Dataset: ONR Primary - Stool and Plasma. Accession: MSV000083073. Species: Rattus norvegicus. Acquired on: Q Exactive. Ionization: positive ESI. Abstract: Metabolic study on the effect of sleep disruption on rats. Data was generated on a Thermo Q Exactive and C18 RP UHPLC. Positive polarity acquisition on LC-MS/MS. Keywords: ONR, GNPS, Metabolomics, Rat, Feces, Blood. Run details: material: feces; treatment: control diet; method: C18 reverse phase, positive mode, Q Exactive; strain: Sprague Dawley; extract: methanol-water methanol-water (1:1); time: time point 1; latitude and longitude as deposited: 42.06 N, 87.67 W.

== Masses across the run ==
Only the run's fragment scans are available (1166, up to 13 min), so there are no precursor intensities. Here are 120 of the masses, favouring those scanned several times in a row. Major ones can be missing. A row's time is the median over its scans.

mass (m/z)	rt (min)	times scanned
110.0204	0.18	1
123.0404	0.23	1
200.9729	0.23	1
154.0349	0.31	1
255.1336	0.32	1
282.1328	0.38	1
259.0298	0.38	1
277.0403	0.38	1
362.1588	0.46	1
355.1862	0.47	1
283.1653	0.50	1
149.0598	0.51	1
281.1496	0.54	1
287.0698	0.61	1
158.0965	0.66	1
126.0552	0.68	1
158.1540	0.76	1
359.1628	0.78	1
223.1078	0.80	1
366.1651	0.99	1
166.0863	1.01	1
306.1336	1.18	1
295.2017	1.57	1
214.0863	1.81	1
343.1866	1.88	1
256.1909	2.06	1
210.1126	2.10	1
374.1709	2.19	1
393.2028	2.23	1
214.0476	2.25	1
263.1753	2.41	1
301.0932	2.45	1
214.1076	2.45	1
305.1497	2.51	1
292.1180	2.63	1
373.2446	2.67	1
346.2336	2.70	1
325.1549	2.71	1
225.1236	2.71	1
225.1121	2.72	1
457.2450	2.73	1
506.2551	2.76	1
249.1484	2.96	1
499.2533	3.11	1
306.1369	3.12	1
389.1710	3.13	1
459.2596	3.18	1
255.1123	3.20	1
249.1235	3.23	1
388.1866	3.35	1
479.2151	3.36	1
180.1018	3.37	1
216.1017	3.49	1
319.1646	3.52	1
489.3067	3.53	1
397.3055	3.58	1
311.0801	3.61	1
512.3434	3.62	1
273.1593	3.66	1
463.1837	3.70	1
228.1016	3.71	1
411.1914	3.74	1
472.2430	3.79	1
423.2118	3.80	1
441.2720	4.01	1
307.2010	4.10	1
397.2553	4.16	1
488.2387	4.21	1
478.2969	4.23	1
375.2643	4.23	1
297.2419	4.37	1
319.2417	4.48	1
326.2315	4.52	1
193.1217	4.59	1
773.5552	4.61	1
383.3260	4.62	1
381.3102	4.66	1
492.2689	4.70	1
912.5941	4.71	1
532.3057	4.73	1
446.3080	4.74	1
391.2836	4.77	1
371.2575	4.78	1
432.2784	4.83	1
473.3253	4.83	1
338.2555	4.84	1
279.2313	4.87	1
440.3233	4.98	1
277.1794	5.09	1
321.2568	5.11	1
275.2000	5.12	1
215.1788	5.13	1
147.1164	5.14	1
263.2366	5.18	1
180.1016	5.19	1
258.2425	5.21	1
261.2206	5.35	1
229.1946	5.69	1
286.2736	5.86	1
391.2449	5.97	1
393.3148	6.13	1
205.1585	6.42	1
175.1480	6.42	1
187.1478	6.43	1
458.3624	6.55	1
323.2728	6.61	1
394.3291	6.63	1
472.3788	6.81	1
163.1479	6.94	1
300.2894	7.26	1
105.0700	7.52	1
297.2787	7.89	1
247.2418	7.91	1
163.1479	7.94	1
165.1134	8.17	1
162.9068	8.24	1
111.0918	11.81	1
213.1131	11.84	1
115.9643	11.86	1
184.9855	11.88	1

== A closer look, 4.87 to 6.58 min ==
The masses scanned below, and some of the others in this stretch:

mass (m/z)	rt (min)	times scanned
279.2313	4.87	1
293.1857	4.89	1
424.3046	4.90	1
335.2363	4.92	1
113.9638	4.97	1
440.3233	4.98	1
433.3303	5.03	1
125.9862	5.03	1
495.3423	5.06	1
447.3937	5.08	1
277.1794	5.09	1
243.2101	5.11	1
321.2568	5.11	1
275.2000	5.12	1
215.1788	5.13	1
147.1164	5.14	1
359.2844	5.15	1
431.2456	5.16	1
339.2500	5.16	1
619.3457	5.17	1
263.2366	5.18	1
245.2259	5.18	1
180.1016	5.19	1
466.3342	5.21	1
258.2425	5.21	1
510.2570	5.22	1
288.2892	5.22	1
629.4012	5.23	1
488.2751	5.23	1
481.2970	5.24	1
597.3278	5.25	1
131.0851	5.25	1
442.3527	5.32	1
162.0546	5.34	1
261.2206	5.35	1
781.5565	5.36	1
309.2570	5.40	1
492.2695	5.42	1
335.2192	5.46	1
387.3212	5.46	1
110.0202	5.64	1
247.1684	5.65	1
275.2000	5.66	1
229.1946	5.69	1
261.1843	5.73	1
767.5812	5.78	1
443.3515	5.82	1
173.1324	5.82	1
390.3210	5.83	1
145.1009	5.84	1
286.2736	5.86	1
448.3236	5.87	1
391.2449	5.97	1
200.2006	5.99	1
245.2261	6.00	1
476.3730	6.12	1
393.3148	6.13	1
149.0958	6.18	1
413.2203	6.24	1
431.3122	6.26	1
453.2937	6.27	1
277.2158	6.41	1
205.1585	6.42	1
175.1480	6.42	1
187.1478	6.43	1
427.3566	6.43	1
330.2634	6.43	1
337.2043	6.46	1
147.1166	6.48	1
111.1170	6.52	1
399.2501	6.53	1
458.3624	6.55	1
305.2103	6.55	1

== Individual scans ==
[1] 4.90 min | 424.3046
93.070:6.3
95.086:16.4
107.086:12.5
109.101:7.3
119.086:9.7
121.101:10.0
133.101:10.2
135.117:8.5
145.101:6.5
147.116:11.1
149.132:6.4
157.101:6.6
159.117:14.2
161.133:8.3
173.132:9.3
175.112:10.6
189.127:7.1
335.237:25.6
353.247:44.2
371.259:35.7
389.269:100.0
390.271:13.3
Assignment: Likely CC(CCC(=O)O)C1CCC2C3C(=O)C(O)C4CC(O)CCC4(C)C3CCC12C or a close isomer (C24H38O5, [M+NH4]+). Estimated probability 0.73. Likely class: Steroids and steroid derivatives.
Peaks: m/z 93.070 C7H9+; m/z 95.086 C7H11+; m/z 107.086 C8H11+; m/z 109.101 C8H13+; m/z 119.086 C9H11+; m/z 121.101 C9H13+; m/z 133.101 C10H13+; m/z 135.117 C10H15+; m/z 145.101 C11H13+; m/z 147.116 C11H15+; m/z 149.132 C11H17+; m/z 157.101 C12H13+; m/z 159.117 C12H15+; m/z 161.133 C12H17+; m/z 173.132 C13H17+; m/z 175.112 C12H15O+; m/z 189.127 C13H17O+; m/z 335.237 C24H31O+; m/z 353.247 C24H33O2+; m/z 371.259 C24H35O3+ loss of 2 H2O + NH3; m/z 389.269 C24H37O4+ loss of H2O + NH3
Structure candidates for C24H38O5 [M+NH4]+, most likely first: CC(CCC(=O)O)C1CCC2C3C(=O)C(O)C4CC(O)CCC4(C)C3CCC12C (0.14); not listed (0.86)

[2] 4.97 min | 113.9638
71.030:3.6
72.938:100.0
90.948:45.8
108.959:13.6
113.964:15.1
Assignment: Reads as iron adduct ion (FeC2H4NO+). Estimated probability 0.97.

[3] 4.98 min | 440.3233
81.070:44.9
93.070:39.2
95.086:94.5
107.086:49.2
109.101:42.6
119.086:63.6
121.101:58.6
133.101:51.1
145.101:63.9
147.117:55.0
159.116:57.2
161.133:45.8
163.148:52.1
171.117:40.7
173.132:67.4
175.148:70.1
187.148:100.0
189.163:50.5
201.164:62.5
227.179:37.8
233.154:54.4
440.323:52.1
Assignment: Composition C29H43O3+; not identified further. What was isolated is the M+1 isotope of that ion. Estimated probability 0.94.

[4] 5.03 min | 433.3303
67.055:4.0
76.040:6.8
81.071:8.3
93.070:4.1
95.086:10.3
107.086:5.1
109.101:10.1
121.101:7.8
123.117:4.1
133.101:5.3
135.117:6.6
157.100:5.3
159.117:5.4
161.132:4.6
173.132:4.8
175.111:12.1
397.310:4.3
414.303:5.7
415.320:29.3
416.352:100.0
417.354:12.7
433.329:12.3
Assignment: Tentative composition C27H45O4+.

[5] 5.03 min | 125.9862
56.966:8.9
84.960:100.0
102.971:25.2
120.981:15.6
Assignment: Reads as calcium adduct ion (CaC3H4NO2+). Estimated probability 0.65.

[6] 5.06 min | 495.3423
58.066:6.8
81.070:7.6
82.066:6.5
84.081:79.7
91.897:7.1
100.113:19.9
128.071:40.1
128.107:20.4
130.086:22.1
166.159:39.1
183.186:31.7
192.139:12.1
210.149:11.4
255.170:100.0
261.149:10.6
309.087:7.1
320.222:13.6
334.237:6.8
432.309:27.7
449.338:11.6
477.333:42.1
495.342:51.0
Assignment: Composition C27H47N2O6+; not identified further. Estimated probability 0.93.
Peaks: m/z 58.066 C3H8N+; m/z 81.070 C6H9+; m/z 82.066 C5H8N+; m/z 84.081 C5H10N+; m/z 100.113 C6H14N+; m/z 128.071 C6H10NO2+; m/z 128.107 C7H14NO+; m/z 130.086 C6H12NO2+; m/z 166.159 C11H20N+; m/z 183.186 C11H23N2+; m/z 192.139 C12H18NO+; m/z 210.149 C12H20NO2+; m/z 255.170 C13H23N2O3+; m/z 261.149 C16H21O3+; m/z 320.222 C19H30NO3+; m/z 449.338 C26H45N2O4+ loss of CH2O2; m/z 477.333 C27H45N2O5+ loss of H2O; m/z 495.342 C27H47N2O6+ (precursor)

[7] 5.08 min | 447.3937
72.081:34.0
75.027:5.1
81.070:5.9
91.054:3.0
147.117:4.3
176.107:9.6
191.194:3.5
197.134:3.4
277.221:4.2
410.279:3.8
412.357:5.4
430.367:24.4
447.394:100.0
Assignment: C28H51N2O2+; most likely C28H50N2O2 as [M+H]+. No structure assigned. Estimated probability 0.76.
Peaks: m/z 72.081 C4H10N+; m/z 81.070 C6H9+; m/z 91.054 C7H7+; m/z 147.117 C11H15+; m/z 176.107 C11H14NO+; m/z 412.357 C28H46NO+ loss of H2O + NH3; m/z 447.394 C28H51N2O2+ (precursor)

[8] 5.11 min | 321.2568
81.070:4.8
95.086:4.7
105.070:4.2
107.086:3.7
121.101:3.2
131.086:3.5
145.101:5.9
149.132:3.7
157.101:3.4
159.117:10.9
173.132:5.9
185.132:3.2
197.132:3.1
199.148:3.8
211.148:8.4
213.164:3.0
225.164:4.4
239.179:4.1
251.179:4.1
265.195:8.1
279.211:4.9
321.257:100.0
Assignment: Tentative composition C24H33+. A better scan would help confirm this. Estimated probability 0.85.
Peaks: m/z 81.070 C6H9+; m/z 95.086 C7H11+; m/z 105.070 C8H9+; m/z 107.086 C8H11+; m/z 121.101 C9H13+; m/z 131.086 C10H11+; m/z 145.101 C11H13+; m/z 149.132 C11H17+; m/z 157.101 C12H13+; m/z 159.117 C12H15+; m/z 173.132 C13H17+; m/z 185.132 C14H17+; m/z 197.132 C15H17+; m/z 199.148 C15H19+; m/z 211.148 C16H19+; m/z 213.164 C16H21+; m/z 225.164 C17H21+ loss of C7H12; m/z 251.179 C19H23+ loss of C5H10; m/z 265.195 C20H25+ loss of C4H8; m/z 279.211 C21H27+ loss of C3H6; m/z 321.257 C24H33+ (precursor)
Structure candidates for C24H36O2 [M+H-2H2O]+, most likely first: CC12CCC(O)CC1=CC(O)C1C2CCC2(C)C(C3=CCCC3)CCC12 (0.26); CC#CC(C)(O)C1CCC2C3CC=C4CC(O)CCC4(C)C3CCC21C (0.05); CC12CCC(C3=CCCC3)CC1=CC(O)C1C2CCC2(C)C(O)CCC12 (0.05); C=CCC1(O)CC2C3CC=C4CC(O)CCC4(C)C3CCC2(C)C1=CC (0.03); not listed (0.61)

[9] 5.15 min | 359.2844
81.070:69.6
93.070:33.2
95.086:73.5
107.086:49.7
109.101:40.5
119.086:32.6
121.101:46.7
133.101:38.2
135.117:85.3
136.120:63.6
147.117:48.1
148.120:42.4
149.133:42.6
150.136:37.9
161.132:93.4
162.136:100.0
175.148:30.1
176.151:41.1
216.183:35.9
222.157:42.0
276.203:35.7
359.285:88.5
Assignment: By mass alone: 149.133 C11H17+, 147.117 C11H15+, 135.117 C10H15+, 133.101 C10H13+, 121.101 C9H13+, 119.086 C9H11+, 109.101 C8H13+, 107.086 C8H11+, 95.086 C7H11+, 93.070 C7H9+, 81.070 C6H9+.

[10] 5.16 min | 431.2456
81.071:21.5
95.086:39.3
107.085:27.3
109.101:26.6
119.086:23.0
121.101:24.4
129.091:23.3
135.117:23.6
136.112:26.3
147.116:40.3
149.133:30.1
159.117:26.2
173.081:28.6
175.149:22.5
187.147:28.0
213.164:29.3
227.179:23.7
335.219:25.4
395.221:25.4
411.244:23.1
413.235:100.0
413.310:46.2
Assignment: Tentative composition C22H39O6S+. Estimated probability 0.53.
Peaks: m/z 81.071 C6H9+; m/z 95.086 C7H11+; m/z 107.085 C8H11+; m/z 109.101 C8H13+; m/z 119.086 C9H11+; m/z 121.101 C9H13+; m/z 129.091 C7H13O2+; m/z 135.117 C10H15+; m/z 147.116 C11H15+; m/z 149.133 C11H17+; m/z 159.117 C12H15+; m/z 173.081 C8H13O4+; m/z 175.149 C13H19+; m/z 213.164 C16H21+; m/z 413.235 C22H37O5S+ loss of H2O

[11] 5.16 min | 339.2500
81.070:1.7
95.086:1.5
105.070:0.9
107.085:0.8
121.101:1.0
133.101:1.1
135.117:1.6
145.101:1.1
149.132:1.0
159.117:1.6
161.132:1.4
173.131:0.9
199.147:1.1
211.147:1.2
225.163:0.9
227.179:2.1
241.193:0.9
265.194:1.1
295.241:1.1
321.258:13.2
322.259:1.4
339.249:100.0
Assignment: By mass alone: 135.117 C10H15+, 133.101 C10H13+, 121.101 C9H13+, 107.085 C8H11+, 105.070 C8H9+, 95.086 C7H11+, 81.070 C6H9+.

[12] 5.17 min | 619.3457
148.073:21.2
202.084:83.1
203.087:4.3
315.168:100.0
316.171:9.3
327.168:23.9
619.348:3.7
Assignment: [M+Na]+ of C33H48N4O6, probably Stercobilinogen, CCC1C(=O)NC(Cc2[nH]c(Cc3[nH]c(CC4NC(=O)C(C)C4CC)c(C)c3CCC(=O)O)c(CCC(=O)O)c2C)C1C. Estimated probability 0.77.
Peaks: m/z 148.073 C7H11NNaO+; m/z 202.084 C10H13NNaO2+; m/z 619.348 C33H48N4NaO6+ (precursor)
Structure candidates for C33H48N4O6 [M+Na]+, most likely first: Stercobilinogen, CCC1C(=O)NC(Cc2[nH]c(Cc3[nH]c(CC4NC(=O)C(C)C4CC)c(C)c3CCC(=O)O)c(CCC(=O)O)c2C)C1C (0.77); not listed (0.23)

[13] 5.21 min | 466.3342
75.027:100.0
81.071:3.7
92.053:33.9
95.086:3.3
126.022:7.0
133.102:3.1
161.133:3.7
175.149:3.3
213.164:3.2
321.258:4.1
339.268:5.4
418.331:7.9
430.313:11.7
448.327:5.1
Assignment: [M+H]+ of C27H47NO3S; a weak lead is CSCCNC(=O)CCC(C)C1CCC2C3CCC4CC(O)CCC4(C)C3CC(O)C12C or something close to it. Estimated probability 0.52.
Peaks: m/z 75.027 C3H7S+; m/z 92.053 C3H10NS+; m/z 126.022 C2H8NO3S+; m/z 321.258 C24H33+; m/z 339.268 C24H35O+; m/z 418.331 C26H44NO3+ loss of CH4S; m/z 430.313 C27H44NOS+ loss of 2 H2O; m/z 448.327 C27H46NO2S+ loss of H2O
Structure candidates for C27H47NO3S [M+H]+, most likely first: CSCCNC(=O)CCC(C)C1CCC2C3CCC4CC(O)CCC4(C)C3CC(O)C12C (0.31); CSCCNC(=O)CCC(C)C1CCC2C3C(O)CC4CC(O)CCC4(C)C3CCC12C (0.19); not listed (0.50)

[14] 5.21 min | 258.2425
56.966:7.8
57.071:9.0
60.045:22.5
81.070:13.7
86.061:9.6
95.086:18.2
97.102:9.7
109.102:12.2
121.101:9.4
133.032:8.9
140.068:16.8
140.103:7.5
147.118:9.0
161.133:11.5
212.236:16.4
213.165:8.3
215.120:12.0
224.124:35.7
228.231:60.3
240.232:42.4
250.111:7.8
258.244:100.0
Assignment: C15H32NO2+; most likely C15H31NO2 as [M+H]+. No structure assigned.

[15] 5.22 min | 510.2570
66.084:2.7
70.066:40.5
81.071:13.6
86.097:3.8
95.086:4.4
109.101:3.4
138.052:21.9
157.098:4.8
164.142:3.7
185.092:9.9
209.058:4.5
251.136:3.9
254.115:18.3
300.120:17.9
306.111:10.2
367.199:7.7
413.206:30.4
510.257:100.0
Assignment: C26H37N3NaO6+; most likely C26H37N3O6 as [M+Na]+. No structure assigned. Estimated probability 0.72.
Peaks: m/z 70.066 C4H8N+; m/z 81.071 C6H9+; m/z 86.097 C5H12N+; m/z 95.086 C7H11+; m/z 109.101 C8H13+; m/z 138.052 C5H9NNaO2+; m/z 157.098 C7H13N2O2+; m/z 164.142 C9H19NNa+; m/z 185.092 C8H13N2O3+; m/z 251.136 C11H20N2NaO3+; m/z 254.115 C14H17NNaO2+; m/z 300.120 C12H18N3O6+; m/z 306.111 C17H17NNaO3+; m/z 367.199 C20H28N2NaO3+; m/z 413.206 C21H30N2NaO5+ loss of C5H7NO; m/z 510.257 C26H37N3NaO6+ (precursor)

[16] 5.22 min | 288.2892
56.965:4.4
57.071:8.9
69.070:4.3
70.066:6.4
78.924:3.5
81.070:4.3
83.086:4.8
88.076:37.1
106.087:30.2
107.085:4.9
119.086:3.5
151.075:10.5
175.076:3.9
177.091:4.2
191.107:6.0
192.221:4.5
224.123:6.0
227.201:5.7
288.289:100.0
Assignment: Composition C17H38NO2+; not identified further. Estimated probability 0.98.
Peaks: m/z 57.071 C4H9+; m/z 69.070 C5H9+; m/z 70.066 C4H8N+; m/z 81.070 C6H9+; m/z 83.086 C6H11+; m/z 88.076 C4H10NO+; m/z 106.087 C4H12NO2+; m/z 107.085 C8H11+; m/z 288.289 C17H38NO2+ (precursor)

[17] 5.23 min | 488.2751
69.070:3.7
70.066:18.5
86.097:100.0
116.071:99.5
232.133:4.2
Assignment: Comes out with scan 15, and the two masses fit one molecule, C26H37N3O6, as [M+Na]+ there and [M+H]+ here. The ion is then C26H38N3O6+.
Peaks: m/z 70.066 C4H8N+; m/z 86.097 C5H12N+; m/z 116.071 C5H10NO2+; m/z 232.133 C14H18NO2+

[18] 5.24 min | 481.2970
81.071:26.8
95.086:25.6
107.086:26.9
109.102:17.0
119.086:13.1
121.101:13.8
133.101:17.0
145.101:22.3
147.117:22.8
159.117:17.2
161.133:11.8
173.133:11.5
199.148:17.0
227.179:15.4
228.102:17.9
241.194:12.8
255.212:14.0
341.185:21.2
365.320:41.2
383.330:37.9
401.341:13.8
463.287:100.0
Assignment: C27H45O5S+; most likely C27H48O7S as [M+H-2H2O]+. No structure assigned. Estimated probability 0.91. Likely class: Steroids and steroid derivatives.
Peaks: m/z 81.071 C6H9+; m/z 95.086 C7H11+; m/z 107.086 C8H11+; m/z 109.102 C8H13+; m/z 119.086 C9H11+; m/z 121.101 C9H13+; m/z 133.101 C10H13+; m/z 145.101 C11H13+; m/z 147.117 C11H15+; m/z 159.117 C12H15+; m/z 161.133 C12H17+; m/z 173.133 C13H17+; m/z 199.148 C15H19+; m/z 227.179 C17H23+; m/z 241.194 C18H25+; m/z 255.212 C19H27+; m/z 383.330 C27H43O+ loss of H2O4S; m/z 401.341 C27H45O2+ loss of SO3; m/z 463.287 C27H43O4S+ loss of H2O
Structure candidates for C27H48O7S [M+H-2H2O]+, most likely first: CC(CCCC(C)C1CCC2C3C(O)CC4CC(O)CCC4(C)C3CC(O)C12C)COS(=O)(=O)O (in silico) (0.10); not listed (0.90)

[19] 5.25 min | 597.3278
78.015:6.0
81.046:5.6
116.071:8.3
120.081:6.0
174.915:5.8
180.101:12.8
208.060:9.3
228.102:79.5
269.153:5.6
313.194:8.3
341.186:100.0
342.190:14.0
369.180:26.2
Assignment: By mass alone: 120.081 C8H10N+, 116.071 C5H10NO2+.

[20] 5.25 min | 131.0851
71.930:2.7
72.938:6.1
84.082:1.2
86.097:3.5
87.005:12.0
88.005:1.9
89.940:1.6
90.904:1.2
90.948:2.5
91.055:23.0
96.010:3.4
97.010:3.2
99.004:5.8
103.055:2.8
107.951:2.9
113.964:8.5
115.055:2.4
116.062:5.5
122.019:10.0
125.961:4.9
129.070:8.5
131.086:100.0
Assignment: Precursor loses C2H4 to 103.055. By mass alone: 129.070 C10H9+, 115.055 C9H7+, 103.055 C8H7+, 91.055 C7H7+.

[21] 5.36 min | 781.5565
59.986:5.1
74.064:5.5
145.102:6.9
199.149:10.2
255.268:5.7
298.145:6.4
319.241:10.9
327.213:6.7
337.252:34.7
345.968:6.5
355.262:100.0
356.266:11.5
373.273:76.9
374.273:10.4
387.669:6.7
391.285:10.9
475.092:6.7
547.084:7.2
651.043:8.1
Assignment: Composition C48H77O8+; not identified further.

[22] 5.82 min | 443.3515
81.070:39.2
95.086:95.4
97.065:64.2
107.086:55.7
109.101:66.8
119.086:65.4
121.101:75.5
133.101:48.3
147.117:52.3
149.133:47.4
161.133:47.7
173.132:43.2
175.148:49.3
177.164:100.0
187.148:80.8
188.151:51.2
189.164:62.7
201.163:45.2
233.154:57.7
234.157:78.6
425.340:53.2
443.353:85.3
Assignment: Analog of Betulonic acid (C=C(C)C1CCC2(C(=O)O)CCC3(C)C(CCC4C5(C)CCC(=O)C(C)(C)C5CCC43C)C12); mass difference -12.0000, -C. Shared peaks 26, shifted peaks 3. Likely C29H46O3, observed as [M+H]+. The link is tentative.
Peaks: m/z 81.070 C6H9+; m/z 95.086 C7H11+; m/z 107.086 C8H11+; m/z 109.101 C8H13+; m/z 119.086 C9H11+; m/z 121.101 C9H13+; m/z 133.101 C10H13+; m/z 147.117 C11H15+; m/z 149.133 C11H17+; m/z 161.133 C12H17+; m/z 173.132 C13H17+; m/z 175.148 C13H19+; m/z 177.164 C13H21+; m/z 187.148 C14H19+; m/z 189.164 C14H21+; m/z 201.163 C15H21+; m/z 233.154 C15H21O2+; m/z 425.340 C29H45O2+ loss of H2O; m/z 443.353 C29H47O3+ (precursor)

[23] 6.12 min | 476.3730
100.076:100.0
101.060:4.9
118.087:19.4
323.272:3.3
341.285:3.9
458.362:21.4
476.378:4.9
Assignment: Composition C29H50NO4+; not identified further. Estimated probability 1.00. Likely class: Steroids and steroid derivatives.
Peaks: m/z 100.076 C5H10NO+; m/z 101.060 C5H9O2+; m/z 118.087 C5H12NO2+; m/z 458.362 C29H48NO3+ loss of H2O; m/z 476.378 C29H50NO4+ (precursor)

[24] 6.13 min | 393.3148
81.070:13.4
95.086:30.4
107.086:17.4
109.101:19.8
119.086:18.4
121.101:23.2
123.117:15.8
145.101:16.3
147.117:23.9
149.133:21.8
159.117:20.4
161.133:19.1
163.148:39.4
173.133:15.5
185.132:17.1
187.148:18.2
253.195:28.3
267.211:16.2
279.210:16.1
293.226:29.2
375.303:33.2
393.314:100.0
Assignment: Composition C28H41O+; not identified further. Estimated probability 0.90.
Peaks: m/z 81.070 C6H9+; m/z 95.086 C7H11+; m/z 107.086 C8H11+; m/z 109.101 C8H13+; m/z 119.086 C9H11+; m/z 121.101 C9H13+; m/z 123.117 C9H15+; m/z 145.101 C11H13+; m/z 147.117 C11H15+; m/z 149.133 C11H17+; m/z 159.117 C12H15+; m/z 161.133 C12H17+; m/z 163.148 C12H19+; m/z 173.133 C13H17+; m/z 185.132 C14H17+; m/z 187.148 C14H19+; m/z 253.195 C19H25+; m/z 267.211 C20H27+; m/z 279.210 C21H27+; m/z 293.226 C22H29+; m/z 393.314 C28H41O+ (precursor)

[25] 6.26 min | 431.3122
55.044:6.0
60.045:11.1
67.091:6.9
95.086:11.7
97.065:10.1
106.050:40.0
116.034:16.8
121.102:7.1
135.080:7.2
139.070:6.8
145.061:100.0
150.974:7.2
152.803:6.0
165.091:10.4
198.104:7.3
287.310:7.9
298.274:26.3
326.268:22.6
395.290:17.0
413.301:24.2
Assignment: C22H43N2O6+; most likely C22H42N2O6 as [M+H]+. No structure assigned. Estimated probability 0.94. Likely class: Carboxylic acids and derivatives.
Peaks: m/z 60.045 C2H6NO+; m/z 95.086 C7H11+; m/z 97.065 C6H9O+; m/z 106.050 C3H8NO3+; m/z 116.034 C4H6NO3+; m/z 121.102 C9H13+; m/z 135.080 C9H11O+; m/z 145.061 C5H9N2O3+; m/z 165.091 C10H13O2+; m/z 298.274 C18H36NO2+; m/z 326.268 C19H36NO3+; m/z 395.290 C22H39N2O4+ loss of 2 H2O; m/z 413.301 C22H41N2O5+ loss of H2O

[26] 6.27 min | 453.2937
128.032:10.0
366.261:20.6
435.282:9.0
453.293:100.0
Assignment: Appears at about the same time as scan 25, and the two masses fit one molecule, C22H42N2O6, as [M+H]+ there and [M+Na]+ here. The ion is then C22H42N2NaO6+.
Peaks: m/z 128.032 C3H7NNaO3+; m/z 366.261 C19H37NNaO4+ loss of C3H5NO2; m/z 453.293 C22H42N2NaO6+ (precursor)
Structure candidates for C22H42N2O6 [M+Na]+, most likely first: N-3-hydroxy-13-methyl-hexadecanoyl glycyl-serine, CC(C)CCCCCCCCCCCC(O)CC(=O)NCC(=O)NC(CO)C(=O)O (0.44); CCCCCCCCCCCCCCC(O)CC(=O)NCC(=O)NC(CO)C(=O)O (in silico) (0.05); not listed (0.51)

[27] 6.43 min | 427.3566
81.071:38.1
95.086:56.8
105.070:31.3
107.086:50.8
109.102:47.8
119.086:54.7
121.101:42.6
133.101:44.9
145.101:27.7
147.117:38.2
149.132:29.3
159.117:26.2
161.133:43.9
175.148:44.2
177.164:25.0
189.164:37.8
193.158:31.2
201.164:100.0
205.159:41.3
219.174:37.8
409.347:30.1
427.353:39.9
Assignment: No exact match. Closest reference: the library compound, CC(=CCCC(C)C1CCC2(C)C3=CCC4C(C)(C)C(=O)CCC4(C)C3CCC12C)C(=O)O ([M+H]+ 455.3520), shifted by -27.9949 (-CO). (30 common, 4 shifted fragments) Ion C29H47O2+, neutral C29H46O2. The formula is firmer than the structure.
Peaks: m/z 81.071 C6H9+; m/z 95.086 C7H11+; m/z 105.070 C8H9+; m/z 107.086 C8H11+; m/z 109.102 C8H13+; m/z 119.086 C9H11+; m/z 121.101 C9H13+; m/z 133.101 C10H13+; m/z 145.101 C11H13+; m/z 147.117 C11H15+; m/z 149.132 C11H17+; m/z 159.117 C12H15+; m/z 161.133 C12H17+; m/z 175.148 C13H19+; m/z 177.164 C13H21+; m/z 189.164 C14H21+; m/z 193.158 C13H21O+; m/z 201.164 C15H21+; m/z 205.159 C14H21O+; m/z 219.174 C15H23O+; m/z 409.347 C29H45O+ loss of H2O; m/z 427.353 C29H47O2+ (precursor)

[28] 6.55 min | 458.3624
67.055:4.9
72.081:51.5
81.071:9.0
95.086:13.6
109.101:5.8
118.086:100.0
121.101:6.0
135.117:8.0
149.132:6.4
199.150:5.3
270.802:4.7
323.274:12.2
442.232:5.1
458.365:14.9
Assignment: Likely valinolithocholic acid, CC(C)C(NC(=O)CCC(C)C1CCC2C3CCC4CC(O)CCC4(C)C3CCC12C)C(=O)O or a close isomer (C29H49NO4, [M+H-H2O]+). Estimated probability 0.77. Likely class: Steroids and steroid derivatives.
Peaks: m/z 67.055 C5H7+; m/z 72.081 C4H10N+; m/z 81.071 C6H9+; m/z 95.086 C7H11+; m/z 109.101 C8H13+; m/z 118.086 C5H12NO2+; m/z 121.101 C9H13+; m/z 135.117 C10H15+; m/z 149.132 C11H17+; m/z 323.274 C24H35+; m/z 458.365 C29H48NO3+ (precursor)
Structure candidates for C29H49NO4 [M+H-H2O]+, most likely first: valinolithocholic acid, CC(C)C(NC(=O)CCC(C)C1CCC2C3CCC4CC(O)CCC4(C)C3CCC12C)C(=O)O (0.29); not listed (0.71)

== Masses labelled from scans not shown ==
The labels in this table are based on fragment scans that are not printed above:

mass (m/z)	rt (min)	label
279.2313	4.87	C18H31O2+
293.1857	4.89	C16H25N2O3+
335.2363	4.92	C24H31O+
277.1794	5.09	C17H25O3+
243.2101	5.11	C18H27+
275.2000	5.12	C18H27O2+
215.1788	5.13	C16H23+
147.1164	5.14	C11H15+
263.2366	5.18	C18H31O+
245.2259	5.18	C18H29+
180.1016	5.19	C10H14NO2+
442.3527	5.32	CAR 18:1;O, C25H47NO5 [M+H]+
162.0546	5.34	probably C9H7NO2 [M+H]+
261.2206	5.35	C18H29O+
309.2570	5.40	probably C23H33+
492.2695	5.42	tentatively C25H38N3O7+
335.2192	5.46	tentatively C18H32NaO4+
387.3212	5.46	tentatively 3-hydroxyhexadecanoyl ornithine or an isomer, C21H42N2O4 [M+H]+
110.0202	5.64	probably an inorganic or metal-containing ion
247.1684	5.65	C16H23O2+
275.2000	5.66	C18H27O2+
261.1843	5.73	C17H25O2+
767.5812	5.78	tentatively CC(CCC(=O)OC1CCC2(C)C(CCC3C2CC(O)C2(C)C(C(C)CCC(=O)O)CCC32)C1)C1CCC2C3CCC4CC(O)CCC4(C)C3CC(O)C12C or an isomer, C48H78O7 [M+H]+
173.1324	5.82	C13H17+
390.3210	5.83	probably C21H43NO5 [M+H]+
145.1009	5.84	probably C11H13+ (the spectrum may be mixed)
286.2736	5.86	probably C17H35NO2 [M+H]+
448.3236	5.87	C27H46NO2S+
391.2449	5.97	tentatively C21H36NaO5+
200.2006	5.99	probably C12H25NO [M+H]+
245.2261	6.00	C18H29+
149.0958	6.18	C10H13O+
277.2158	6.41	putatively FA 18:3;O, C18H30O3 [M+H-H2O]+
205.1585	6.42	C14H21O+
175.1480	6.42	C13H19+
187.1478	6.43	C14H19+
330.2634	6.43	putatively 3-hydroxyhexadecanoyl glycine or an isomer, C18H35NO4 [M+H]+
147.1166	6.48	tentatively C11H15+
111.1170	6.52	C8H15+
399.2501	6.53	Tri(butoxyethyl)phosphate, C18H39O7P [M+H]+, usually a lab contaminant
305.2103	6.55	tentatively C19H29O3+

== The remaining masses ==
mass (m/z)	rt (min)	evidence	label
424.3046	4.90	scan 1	likely CC(CCC(=O)O)C1CCC2C3C(=O)C(O)C4CC(O)CCC4(C)C3CCC12C or an isomer, C24H38O5 [M+NH4]+
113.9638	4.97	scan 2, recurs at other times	probably an iron adduct ion (perhaps background, or a peak's tail)
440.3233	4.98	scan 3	perhaps an isotope peak of C29H43O3+
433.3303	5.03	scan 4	tentatively C27H45O4+
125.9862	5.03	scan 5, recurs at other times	probably a calcium adduct ion (perhaps background, or a peak's tail)
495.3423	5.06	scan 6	C27H47N2O6+
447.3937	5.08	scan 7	probably C28H50N2O2 [M+H]+
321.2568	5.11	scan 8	tentatively C24H33+
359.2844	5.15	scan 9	unknown
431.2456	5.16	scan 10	tentatively C22H39O6S+
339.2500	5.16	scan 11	unknown
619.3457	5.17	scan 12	likely Stercobilinogen, C33H48N4O6 [M+Na]+
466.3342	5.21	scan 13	tentatively CSCCNC(=O)CCC(C)C1CCC2C3CCC4CC(O)CCC4(C)C3CC(O)C12C or an isomer, C27H47NO3S [M+H]+
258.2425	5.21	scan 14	probably C15H31NO2 [M+H]+
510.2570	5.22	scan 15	probably C26H37N3O6 [M+Na]+
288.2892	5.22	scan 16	C17H38NO2+
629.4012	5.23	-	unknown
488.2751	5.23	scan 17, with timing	probably [M+H]+ of the molecule that gives 510.2570 (C26H37N3O6)
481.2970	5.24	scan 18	probably C27H48O7S [M+H-2H2O]+
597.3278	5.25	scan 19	unknown
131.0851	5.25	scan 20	unknown
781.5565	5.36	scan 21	probably C48H77O8+
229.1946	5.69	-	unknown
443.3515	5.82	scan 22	probably C29H46O3 [M+H]+
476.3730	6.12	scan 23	C29H50NO4+
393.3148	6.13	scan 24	C28H41O+
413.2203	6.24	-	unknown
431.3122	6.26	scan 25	probably C22H42N2O6 [M+H]+
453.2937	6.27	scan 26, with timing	probably [M+Na]+ of the molecule that gives 431.3122 (C22H42N2O6)
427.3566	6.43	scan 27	probably C29H46O2 [M+H]+
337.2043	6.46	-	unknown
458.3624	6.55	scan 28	likely valinolithocholic acid or an isomer, C29H49NO4 [M+H-H2O]+

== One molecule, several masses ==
- At 5.22 min, 2 masses probably come from one molecule, C26H37N3O6: 510.2570 [M+Na]+ and 488.2751 [M+H]+.
- At 6.26 min, 2 masses probably come from one molecule, C22H42N2O6: 431.3122 [M+H]+ and 453.2937 [M+Na]+.